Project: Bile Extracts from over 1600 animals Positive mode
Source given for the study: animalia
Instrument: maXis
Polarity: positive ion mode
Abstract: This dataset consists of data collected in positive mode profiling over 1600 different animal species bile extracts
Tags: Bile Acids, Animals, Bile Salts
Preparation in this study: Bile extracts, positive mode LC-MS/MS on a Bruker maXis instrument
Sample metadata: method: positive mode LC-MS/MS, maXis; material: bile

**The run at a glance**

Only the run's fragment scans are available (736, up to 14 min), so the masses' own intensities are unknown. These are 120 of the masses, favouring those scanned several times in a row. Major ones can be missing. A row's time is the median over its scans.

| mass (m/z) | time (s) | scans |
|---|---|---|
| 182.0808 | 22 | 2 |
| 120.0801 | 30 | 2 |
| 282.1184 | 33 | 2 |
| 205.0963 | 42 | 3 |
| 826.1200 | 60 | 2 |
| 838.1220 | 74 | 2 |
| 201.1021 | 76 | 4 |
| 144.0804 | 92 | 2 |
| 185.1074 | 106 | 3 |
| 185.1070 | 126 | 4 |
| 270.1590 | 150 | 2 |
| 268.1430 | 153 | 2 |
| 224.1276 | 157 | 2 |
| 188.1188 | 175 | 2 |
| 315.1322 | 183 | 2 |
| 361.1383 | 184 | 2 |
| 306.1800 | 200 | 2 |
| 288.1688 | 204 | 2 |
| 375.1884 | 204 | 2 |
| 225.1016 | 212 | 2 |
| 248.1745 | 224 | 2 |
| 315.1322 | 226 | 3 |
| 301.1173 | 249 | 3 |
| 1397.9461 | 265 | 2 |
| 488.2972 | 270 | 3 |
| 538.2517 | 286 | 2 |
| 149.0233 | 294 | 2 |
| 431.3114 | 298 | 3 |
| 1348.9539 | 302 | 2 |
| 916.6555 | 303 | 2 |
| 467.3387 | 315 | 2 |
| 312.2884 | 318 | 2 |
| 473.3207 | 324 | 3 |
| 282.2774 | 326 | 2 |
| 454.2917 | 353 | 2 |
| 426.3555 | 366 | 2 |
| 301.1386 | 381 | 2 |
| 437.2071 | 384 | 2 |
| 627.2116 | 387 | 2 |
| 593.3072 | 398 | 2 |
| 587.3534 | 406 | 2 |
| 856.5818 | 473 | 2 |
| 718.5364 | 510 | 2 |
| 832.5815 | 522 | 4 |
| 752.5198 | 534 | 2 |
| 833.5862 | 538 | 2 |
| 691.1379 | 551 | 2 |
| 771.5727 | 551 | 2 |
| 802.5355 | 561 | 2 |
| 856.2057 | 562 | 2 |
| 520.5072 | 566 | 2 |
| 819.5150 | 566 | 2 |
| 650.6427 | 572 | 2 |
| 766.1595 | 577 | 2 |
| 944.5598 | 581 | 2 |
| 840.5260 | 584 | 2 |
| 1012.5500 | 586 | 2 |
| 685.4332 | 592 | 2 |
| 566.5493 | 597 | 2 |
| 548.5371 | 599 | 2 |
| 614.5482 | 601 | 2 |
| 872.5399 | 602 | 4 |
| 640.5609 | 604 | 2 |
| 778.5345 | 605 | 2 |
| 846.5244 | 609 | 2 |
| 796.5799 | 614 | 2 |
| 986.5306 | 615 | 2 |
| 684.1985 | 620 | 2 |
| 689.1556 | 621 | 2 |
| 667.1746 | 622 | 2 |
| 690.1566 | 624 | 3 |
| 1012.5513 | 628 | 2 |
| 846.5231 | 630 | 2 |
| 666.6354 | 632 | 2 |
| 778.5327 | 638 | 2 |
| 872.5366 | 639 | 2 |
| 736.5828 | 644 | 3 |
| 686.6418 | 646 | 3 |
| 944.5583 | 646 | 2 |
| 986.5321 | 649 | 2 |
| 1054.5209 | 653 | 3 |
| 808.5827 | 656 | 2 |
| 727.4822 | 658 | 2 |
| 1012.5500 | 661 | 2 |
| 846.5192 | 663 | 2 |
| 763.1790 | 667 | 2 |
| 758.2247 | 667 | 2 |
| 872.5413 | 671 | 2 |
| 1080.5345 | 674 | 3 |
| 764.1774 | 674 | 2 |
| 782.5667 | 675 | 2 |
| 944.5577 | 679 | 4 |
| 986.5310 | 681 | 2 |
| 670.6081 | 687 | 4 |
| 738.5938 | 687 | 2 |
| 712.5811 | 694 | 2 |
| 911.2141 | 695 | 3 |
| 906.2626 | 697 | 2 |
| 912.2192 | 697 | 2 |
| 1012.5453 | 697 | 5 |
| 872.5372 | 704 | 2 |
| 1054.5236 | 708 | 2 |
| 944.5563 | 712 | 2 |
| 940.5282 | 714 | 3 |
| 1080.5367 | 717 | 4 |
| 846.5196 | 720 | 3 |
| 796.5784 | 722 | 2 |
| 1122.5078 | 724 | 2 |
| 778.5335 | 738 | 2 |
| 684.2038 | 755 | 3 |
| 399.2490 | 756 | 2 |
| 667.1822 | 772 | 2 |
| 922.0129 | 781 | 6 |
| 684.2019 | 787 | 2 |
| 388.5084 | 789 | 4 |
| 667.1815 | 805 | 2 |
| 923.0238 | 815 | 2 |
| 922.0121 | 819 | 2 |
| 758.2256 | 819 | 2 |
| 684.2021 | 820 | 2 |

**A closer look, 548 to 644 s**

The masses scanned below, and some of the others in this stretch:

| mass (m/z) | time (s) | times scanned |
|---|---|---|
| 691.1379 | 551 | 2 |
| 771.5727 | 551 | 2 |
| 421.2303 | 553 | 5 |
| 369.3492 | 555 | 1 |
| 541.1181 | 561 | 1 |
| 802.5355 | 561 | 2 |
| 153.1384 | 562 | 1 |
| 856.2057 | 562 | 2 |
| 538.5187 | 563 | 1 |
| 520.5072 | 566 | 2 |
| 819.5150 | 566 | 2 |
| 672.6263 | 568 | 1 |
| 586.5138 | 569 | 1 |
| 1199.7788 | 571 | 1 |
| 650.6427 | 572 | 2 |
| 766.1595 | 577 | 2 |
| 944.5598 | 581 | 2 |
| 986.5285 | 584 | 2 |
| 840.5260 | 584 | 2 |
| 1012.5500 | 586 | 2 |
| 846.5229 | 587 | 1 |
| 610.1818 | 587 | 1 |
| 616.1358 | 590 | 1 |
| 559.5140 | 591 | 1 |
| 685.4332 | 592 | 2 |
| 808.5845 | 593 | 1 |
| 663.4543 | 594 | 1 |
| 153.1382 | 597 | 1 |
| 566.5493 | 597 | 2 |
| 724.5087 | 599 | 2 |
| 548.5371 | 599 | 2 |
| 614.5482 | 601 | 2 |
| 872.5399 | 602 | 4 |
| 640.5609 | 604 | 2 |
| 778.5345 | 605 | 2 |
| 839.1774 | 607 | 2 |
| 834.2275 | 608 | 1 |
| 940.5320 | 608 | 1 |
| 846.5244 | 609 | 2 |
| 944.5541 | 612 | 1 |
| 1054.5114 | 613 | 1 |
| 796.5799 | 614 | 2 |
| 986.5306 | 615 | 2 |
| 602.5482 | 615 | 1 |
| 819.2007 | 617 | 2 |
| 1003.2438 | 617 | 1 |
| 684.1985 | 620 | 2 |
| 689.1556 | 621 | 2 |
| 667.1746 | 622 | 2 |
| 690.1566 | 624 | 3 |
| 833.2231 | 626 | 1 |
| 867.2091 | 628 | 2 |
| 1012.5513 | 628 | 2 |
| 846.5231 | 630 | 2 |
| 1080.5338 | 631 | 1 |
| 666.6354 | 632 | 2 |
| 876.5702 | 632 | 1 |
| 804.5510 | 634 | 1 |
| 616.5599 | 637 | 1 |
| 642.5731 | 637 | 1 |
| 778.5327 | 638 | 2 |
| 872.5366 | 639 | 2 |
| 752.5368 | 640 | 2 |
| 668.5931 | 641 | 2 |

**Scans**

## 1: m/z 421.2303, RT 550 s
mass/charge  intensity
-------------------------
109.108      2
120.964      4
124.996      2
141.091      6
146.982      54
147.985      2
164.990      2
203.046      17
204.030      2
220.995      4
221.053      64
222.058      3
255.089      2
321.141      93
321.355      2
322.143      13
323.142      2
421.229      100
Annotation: The ion is C18H39NaO7P+. Confidence 1.00.
Peaks: 321.141: C12H27NaO6P+ | 221.053: C6H15NaO5P+ | 146.982: C2H5NaO4P+ | 141.091: C8H13O2+

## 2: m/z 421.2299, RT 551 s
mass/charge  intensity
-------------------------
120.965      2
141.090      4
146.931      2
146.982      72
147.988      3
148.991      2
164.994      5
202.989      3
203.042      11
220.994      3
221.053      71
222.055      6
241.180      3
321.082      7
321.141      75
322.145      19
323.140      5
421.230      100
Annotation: The ion is C18H39NaO7P+. Confidence 1.00.
Peaks: 421.230: precursor | 321.141: C12H27NaO6P+ | 221.053: C6H15NaO5P+ | 203.042: C6H13NaO4P+ | 146.982: C2H5NaO4P+ | 141.090: C8H13O2+

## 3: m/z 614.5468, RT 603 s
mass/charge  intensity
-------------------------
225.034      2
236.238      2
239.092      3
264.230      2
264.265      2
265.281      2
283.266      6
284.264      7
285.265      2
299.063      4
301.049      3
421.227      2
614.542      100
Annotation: Ion formula probably C38H73NNaO3+. This ion alone may not settle the call.

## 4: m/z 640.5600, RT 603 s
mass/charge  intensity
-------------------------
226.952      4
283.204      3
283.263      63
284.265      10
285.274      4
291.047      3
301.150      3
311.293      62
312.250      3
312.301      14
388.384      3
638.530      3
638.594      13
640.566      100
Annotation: Tentatively the lipid Cer 40:3;O2 (C40H75NO3, [M+Na]+). This ion alone may not settle the call. Confidence 0.62.
Peaks: 640.566: precursor | 311.293: C20H39O2+ | 283.263: C18H35O2+

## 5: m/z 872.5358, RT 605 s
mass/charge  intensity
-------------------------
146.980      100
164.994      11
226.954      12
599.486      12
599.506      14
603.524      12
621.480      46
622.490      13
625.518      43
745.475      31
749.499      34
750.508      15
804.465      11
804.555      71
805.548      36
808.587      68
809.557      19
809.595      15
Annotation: Ion formula probably C47H80NNaO10P+. This ion alone may not settle the call. Confidence 0.51.
Peaks: 599.506: C39H67O4+ | 226.954: C2H5NaO9P+

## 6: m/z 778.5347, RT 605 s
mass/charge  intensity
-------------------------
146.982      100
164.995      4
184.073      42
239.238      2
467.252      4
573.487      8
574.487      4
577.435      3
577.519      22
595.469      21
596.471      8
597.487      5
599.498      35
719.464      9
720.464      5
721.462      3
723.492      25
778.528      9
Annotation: Ion formula probably C42H78NNaO8P+. Confidence 0.59.
Peaks: 778.528: precursor | 719.464: C39H69NaO8P+ (loss of C3H9N) | 146.982: C2H5NaO4P+

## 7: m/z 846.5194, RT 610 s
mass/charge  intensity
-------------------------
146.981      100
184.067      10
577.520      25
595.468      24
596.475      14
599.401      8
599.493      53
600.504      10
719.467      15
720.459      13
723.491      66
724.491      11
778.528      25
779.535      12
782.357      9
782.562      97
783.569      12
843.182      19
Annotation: Ion formula probably C45H78NNaO10P+. This ion alone may not settle the call. Confidence 0.69.
Peaks: 600.504: C33H72NNaO4P+ | 146.981: C2H5NaO4P+

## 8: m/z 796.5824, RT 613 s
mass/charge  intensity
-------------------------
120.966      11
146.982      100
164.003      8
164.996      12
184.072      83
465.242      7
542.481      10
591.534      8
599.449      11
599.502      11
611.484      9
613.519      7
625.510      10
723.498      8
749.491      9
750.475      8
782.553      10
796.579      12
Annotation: C45H83NO8P+; most likely C45H82NO8P as [M+H]+. No structure assigned.

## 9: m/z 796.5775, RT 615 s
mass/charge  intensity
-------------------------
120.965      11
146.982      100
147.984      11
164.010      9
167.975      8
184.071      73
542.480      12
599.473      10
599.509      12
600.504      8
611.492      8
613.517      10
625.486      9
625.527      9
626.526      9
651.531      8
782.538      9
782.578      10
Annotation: Ion formula probably C45H83NO8P+. A better scan would help confirm this.

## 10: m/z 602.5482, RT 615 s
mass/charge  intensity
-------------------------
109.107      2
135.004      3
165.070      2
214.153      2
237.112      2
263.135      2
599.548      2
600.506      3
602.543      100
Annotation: Ion formula probably C37H73NNaO3+. This ion alone may not settle the call.

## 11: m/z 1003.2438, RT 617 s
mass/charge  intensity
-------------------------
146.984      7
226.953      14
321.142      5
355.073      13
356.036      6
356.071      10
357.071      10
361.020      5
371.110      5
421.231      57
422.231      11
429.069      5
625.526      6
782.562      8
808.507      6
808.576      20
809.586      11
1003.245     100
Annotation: Reads as siloxane background ion. A better scan would help confirm this. Confidence 0.93.

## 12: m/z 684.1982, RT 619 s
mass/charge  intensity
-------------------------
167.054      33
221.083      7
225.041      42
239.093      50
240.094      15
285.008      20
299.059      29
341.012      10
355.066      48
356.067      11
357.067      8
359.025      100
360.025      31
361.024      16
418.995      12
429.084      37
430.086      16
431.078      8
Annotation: Reads as siloxane background ion. Confidence 0.95.

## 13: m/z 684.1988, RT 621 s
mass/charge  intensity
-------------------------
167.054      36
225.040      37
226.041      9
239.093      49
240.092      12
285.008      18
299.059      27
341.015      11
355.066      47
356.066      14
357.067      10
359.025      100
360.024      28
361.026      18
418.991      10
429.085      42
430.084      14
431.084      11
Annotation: Reads as siloxane background ion. Confidence 0.95.

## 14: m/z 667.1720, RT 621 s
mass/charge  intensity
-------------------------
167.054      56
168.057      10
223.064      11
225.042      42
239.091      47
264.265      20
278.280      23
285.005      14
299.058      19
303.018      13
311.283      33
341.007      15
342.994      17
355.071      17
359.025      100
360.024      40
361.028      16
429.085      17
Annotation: Reads as siloxane background ion. Confidence 0.95.

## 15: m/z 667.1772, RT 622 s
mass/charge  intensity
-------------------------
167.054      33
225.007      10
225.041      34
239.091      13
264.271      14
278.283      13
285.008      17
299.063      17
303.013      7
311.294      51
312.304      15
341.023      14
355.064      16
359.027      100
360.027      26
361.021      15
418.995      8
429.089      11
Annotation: Reads as siloxane background ion. Confidence 0.95.

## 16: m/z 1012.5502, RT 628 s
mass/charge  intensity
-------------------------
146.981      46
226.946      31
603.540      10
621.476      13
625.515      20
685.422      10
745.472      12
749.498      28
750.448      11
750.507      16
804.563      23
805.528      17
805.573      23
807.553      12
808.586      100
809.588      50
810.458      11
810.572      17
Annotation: C53H84NNaO14P+; most likely C53H84NO14P as [M+Na]+. No structure assigned. Confidence 0.89.
Peaks: 146.981: C2H5NaO4P+
Structure candidates for C53H84NO14P [M+Na]+, most likely first: 0.47 Ridaforolimus, COC1CC2CCC(C)C(O)(O2)C(=O)C(=O)N2CCCCC2C(=O)OC(C(C)CC2CCC(OP(C)(C)=O)C(OC)C2)CC(=O)C(C)C=C(C)C(O)C(OC)C(=O)C(C)CC(C)C=CC=CC=C1C | 0.08 COC1CC2CCC(C)C(O)(O2)C(=O)C(=O)N2CCCCC2C(=O)OC(C(C)CC2CCC(OP(C)(C)=O)C(OC)C2)CC(=O)C(C)=CC(C)C(O)C(OC)C(=O)C(C)CC(C)C=CC=CC=C1C | 0.06 COC1CC2CCC(C)C(O)(O2)C(=O)C(=O)N2CCCCC2C(=O)OC(CCCC2CCC(OP(C)(C)=O)C(OC)C2)CC(=O)C(C)C=C(C)C(O)C(OC)C(=O)C(C)CC(C)C=CC=CC=C1C | 0.05 COC1CC2CCC(C)C(O)(O2)C(=O)C(=O)N2CCCCC2C(=O)OC(C(C)CCOC2CCC(OP(C)(C)=O)CC2)CC(=O)C(C)C=C(C)C(O)C(OC)C(=O)C(C)CC(C)C=CC=CC=C1C | 0.03 COC1CC2CCC(C)C(O)(O2)C(=O)C(=O)N2CCCCC2C(=O)OC(C(C)CC2CCC(OC)C(OP(C)(C)=O)C2)CC(=O)C(C)C=C(C)C(O)C(OC)C(=O)C(C)CC(C)C=CC=CC=C1C | 0.31 none of these

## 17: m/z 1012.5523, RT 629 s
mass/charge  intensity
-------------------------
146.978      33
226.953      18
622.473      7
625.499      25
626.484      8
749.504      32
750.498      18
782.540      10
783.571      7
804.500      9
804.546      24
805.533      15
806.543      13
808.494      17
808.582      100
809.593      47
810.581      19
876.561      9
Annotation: C53H84NNaO14P+; most likely C53H84NO14P as [M+Na]+. No structure assigned. A better scan would help confirm this. Confidence 0.82.
Structure candidates for C53H84NO14P [M+Na]+, most likely first: 0.38 Ridaforolimus, COC1CC2CCC(C)C(O)(O2)C(=O)C(=O)N2CCCCC2C(=O)OC(C(C)CC2CCC(OP(C)(C)=O)C(OC)C2)CC(=O)C(C)C=C(C)C(O)C(OC)C(=O)C(C)CC(C)C=CC=CC=C1C | 0.07 COC1CC2CCC(C)C(O)(O2)C(=O)C(=O)N2CCCCC2C(=O)OC(C(C)CC2CCC(OP(C)(C)=O)C(OC)C2)CC(=O)C(C)=CC(C)C(O)C(OC)C(=O)C(C)CC(C)C=CC=CC=C1C | 0.05 COC1CC2CCC(C)C(O)(O2)C(=O)C(=O)N2CCCCC2C(=O)OC(CCCC2CCC(OP(C)(C)=O)C(OC)C2)CC(=O)C(C)C=C(C)C(O)C(OC)C(=O)C(C)CC(C)C=CC=CC=C1C | 0.04 COC1CC2CCC(C)C(O)(O2)C(=O)C(=O)N2CCCCC2C(=O)OC(C(C)CCOC2CCC(OP(C)(C)=O)CC2)CC(=O)C(C)C=C(C)C(O)C(OC)C(=O)C(C)CC(C)C=CC=CC=C1C | 0.03 COC1CC2CCC(C)C(O)(O2)C(=O)C(=O)N2CCCCC2C(=O)OC(C(C)CC2CCC(OC)C(OP(C)(C)=O)C2)CC(=O)C(C)C=C(C)C(O)C(OC)C(=O)C(C)CC(C)C=CC=CC=C1C | 0.43 none of these

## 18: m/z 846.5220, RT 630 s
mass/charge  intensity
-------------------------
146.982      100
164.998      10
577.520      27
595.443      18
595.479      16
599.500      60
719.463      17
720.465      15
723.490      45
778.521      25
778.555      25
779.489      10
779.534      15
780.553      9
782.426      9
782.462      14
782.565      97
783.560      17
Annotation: Ion formula probably C45H78NNaO10P+. This ion alone may not settle the call. Confidence 0.53.
Peaks: 779.489: C43H72O10P+ (loss of C2H6NNa) | 146.982: C2H5NaO4P+

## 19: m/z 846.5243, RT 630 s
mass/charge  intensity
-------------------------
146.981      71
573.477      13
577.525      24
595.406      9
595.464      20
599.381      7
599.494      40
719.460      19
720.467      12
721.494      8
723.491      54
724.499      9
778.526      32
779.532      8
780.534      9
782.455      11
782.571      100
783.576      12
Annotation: Ion formula probably C45H78NNaO10P+. This ion alone may not settle the call. Confidence 0.67.
Peaks: 146.981: C2H5NaO4P+

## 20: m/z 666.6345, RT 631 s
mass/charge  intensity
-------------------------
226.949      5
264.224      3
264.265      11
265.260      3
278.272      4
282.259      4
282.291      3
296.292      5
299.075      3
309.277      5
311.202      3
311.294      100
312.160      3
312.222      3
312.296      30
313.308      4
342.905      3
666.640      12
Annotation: Ion formula probably C42H84NO4+. A better scan would help confirm this. Confidence 0.72.
Peaks: 666.640: precursor | 313.308: C20H41O2+ | 311.294: C20H39O2+ | 309.277: C20H37O2+ | 296.292: C19H38NO+

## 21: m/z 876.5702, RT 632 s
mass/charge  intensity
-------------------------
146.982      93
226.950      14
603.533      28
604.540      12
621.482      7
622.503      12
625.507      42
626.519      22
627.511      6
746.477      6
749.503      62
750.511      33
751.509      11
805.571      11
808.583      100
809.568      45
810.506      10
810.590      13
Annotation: Ion formula probably C47H84NNaO10P+. This ion alone may not settle the call. Confidence 0.82.
Peaks: 626.519: C35H74NNaO4P+ | 146.982: C2H5NaO4P+

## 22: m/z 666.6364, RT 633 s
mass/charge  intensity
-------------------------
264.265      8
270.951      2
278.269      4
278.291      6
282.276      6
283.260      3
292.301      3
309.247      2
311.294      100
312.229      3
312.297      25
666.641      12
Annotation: Ion formula probably C42H84NO4+. A better scan would help confirm this. Confidence 0.69.
Peaks: 666.641: precursor | 311.294: C20H39O2+

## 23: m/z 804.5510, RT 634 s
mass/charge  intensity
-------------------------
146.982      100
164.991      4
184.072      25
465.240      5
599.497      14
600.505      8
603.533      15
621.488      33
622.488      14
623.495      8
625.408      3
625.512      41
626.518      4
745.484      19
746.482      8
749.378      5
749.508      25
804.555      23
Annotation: Ion formula probably C46H79NO8P+. A better scan would help confirm this. Confidence 0.55.
Peaks: 804.555: precursor | 749.508: C43H74O8P+ (loss of C3H5N) | 745.484: C43H70O8P+ (loss of C3H9N) | 622.488: C37H69NO4P+ | 603.533: C39H71O4+ | 600.505: C35H71NO4P+ | 465.240: C25H38O6P+ | 184.072: C5H15NO4P+

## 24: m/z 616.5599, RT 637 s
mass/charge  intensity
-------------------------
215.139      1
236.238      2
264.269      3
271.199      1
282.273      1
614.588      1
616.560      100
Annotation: Tentatively the lipid Cer 40:4;O2 (C40H73NO3, [M+H]+). A better scan would help confirm this. Confidence 0.60.
Peaks: 616.560: precursor | 264.269: C18H34N+ | 236.238: C16H30N+

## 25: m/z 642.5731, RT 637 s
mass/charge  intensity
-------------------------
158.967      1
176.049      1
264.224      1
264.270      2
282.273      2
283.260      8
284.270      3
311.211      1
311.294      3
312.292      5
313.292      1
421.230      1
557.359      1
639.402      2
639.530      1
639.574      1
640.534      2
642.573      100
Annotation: Ion formula probably C40H77NNaO3+. This ion alone may not settle the call. Confidence 0.66.
Peaks: 642.573: precursor | 312.292: C19H38NO2+ | 311.294: C20H39O2+ | 283.260: C18H35O2+ | 264.270: C18H34N+

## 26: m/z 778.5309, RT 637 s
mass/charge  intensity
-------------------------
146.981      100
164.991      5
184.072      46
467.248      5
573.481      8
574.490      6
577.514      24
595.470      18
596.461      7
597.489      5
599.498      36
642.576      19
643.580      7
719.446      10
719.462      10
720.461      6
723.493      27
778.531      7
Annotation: Ion formula probably C42H78NNaO8P+. Confidence 0.59. Likely class: Glycerophospholipids.
Peaks: 778.531: precursor | 720.461: C38H68NNaO8P+ (loss of C4H10) | 719.462: C39H69NaO8P+ (loss of C3H9N) | 642.576: C40H77NNaO3+ | 597.489: C39H65O4+ | 164.991: C2H7NaO5P+ | 146.981: C2H5NaO4P+

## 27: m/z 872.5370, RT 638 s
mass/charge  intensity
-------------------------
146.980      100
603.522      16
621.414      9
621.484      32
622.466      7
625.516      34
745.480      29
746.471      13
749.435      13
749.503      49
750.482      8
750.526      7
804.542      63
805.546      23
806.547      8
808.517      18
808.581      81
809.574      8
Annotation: Ion formula probably C47H80NNaO10P+. This ion alone may not settle the call. Confidence 0.57.
Peaks: 808.517: C46H76NNaO7P+ (loss of CH2O2 + H2O)

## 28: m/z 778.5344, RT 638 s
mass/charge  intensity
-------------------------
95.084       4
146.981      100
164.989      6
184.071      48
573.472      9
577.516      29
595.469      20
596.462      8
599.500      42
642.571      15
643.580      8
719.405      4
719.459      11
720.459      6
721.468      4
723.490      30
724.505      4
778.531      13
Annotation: Ion formula probably C42H78NNaO8P+. Confidence 0.59. Likely class: Glycerophospholipids.
Peaks: 778.531: precursor | 720.459: C38H68NNaO8P+ (loss of C4H10) | 719.459: C39H69NaO8P+ (loss of C3H9N) | 146.981: C2H5NaO4P+ | 95.084: C7H11+

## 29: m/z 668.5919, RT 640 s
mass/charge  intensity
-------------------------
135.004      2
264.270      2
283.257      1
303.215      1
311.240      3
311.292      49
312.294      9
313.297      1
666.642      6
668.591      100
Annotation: Ion formula probably C44H78NO3+. A better scan would help confirm this. Confidence 0.71.
Peaks: 668.591: precursor | 311.292: C20H39O2+ | 264.270: C18H34N+

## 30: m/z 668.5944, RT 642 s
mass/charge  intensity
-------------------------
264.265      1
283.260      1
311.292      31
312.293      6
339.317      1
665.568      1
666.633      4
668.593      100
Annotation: Ion formula probably C44H78NO3+. A better scan would help confirm this. Confidence 0.71.
Peaks: 668.593: precursor | 311.292: C20H39O2+

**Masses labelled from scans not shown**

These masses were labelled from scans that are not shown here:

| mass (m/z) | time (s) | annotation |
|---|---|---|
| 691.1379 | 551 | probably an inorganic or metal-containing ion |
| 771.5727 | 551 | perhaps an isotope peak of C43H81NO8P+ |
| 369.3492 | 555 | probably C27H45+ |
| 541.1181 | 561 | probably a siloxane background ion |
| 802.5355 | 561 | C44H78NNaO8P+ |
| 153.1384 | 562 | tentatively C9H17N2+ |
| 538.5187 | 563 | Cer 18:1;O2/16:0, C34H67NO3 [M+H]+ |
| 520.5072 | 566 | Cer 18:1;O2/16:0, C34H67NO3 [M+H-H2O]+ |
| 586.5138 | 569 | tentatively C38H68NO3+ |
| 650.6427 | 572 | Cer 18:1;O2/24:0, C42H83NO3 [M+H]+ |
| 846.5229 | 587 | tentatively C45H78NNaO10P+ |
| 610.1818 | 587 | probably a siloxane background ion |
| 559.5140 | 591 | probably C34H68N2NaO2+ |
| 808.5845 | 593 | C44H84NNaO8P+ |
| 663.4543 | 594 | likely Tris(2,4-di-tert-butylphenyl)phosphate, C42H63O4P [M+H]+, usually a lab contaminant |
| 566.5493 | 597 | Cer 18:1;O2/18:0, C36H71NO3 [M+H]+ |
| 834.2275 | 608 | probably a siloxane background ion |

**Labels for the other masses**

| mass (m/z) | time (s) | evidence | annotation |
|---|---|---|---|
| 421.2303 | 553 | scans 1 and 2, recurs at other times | C18H39NaO7P+ (perhaps background, or a peak's tail) |
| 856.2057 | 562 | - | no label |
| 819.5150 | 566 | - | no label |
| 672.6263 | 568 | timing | probably [M+Na]+ of the molecule that gives 650.6427 (Cer 18:1;O2/24:0) |
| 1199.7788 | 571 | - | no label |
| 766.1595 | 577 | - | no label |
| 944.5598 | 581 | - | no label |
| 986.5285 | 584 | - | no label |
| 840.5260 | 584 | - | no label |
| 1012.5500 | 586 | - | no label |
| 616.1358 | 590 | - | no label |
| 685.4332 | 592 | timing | probably [M+Na]+ of the molecule that gives 663.4543 (likely Tris(2,4-di-tert-butylphenyl)phosphate), usually a lab contaminant |
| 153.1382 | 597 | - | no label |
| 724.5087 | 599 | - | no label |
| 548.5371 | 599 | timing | probably [M+H-H2O]+ of the molecule that gives 566.5493 (Cer 18:1;O2/18:0) |
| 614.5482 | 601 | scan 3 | tentatively C38H73NNaO3+ |
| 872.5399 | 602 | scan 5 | tentatively C47H80NNaO10P+ |
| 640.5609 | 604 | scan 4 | tentatively Cer 40:3;O2, C40H75NO3 [M+Na]+ |
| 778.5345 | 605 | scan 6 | tentatively C42H78NNaO8P+ |
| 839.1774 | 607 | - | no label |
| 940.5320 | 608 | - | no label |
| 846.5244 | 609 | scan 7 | tentatively C45H78NNaO10P+ |
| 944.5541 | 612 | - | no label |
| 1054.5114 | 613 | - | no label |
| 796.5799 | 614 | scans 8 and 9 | probably C45H82NO8P [M+H]+ |
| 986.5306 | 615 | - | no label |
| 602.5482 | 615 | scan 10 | tentatively C37H73NNaO3+ |
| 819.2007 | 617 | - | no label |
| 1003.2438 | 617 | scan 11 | probably a siloxane background ion |
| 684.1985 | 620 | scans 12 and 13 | probably a siloxane background ion |
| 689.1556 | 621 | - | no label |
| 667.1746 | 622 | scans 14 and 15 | probably a siloxane background ion |
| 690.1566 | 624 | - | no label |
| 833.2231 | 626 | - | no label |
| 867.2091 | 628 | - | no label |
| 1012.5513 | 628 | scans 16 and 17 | probably C53H84NO14P [M+Na]+ |
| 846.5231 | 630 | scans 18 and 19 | tentatively C45H78NNaO10P+ |
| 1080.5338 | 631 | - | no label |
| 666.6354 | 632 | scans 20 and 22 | tentatively C42H84NO4+ |
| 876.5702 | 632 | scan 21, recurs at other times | tentatively C47H84NNaO10P+ (perhaps background, or a peak's tail) |
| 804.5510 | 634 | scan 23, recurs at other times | tentatively C46H79NO8P+ (perhaps background, or a peak's tail) |
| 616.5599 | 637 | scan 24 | tentatively Cer 40:4;O2, C40H73NO3 [M+H]+ |
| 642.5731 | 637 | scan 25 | tentatively C40H77NNaO3+ |
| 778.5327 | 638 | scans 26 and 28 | tentatively C42H78NNaO8P+ |
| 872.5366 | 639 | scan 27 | tentatively C47H80NNaO10P+ |
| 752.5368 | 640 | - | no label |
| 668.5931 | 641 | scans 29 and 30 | tentatively C44H78NO3+ |

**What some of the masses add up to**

- At 572 s, 2 masses probably come from one molecule, Cer 18:1;O2/24:0 (C42H83NO3): 650.6427 [M+H]+ and 672.6263 [M+Na]+.
- At 594 s, 2 masses probably come from one molecule, likely Tris(2,4-di-tert-butylphenyl)phosphate (C42H63O4P), usually a lab contaminant: 663.4543 [M+H]+ and 685.4332 [M+Na]+.
- At 597 s, 2 masses probably come from one molecule, Cer 18:1;O2/18:0 (C36H71NO3): 566.5493 [M+H]+ and 548.5371 [M+H-H2O]+.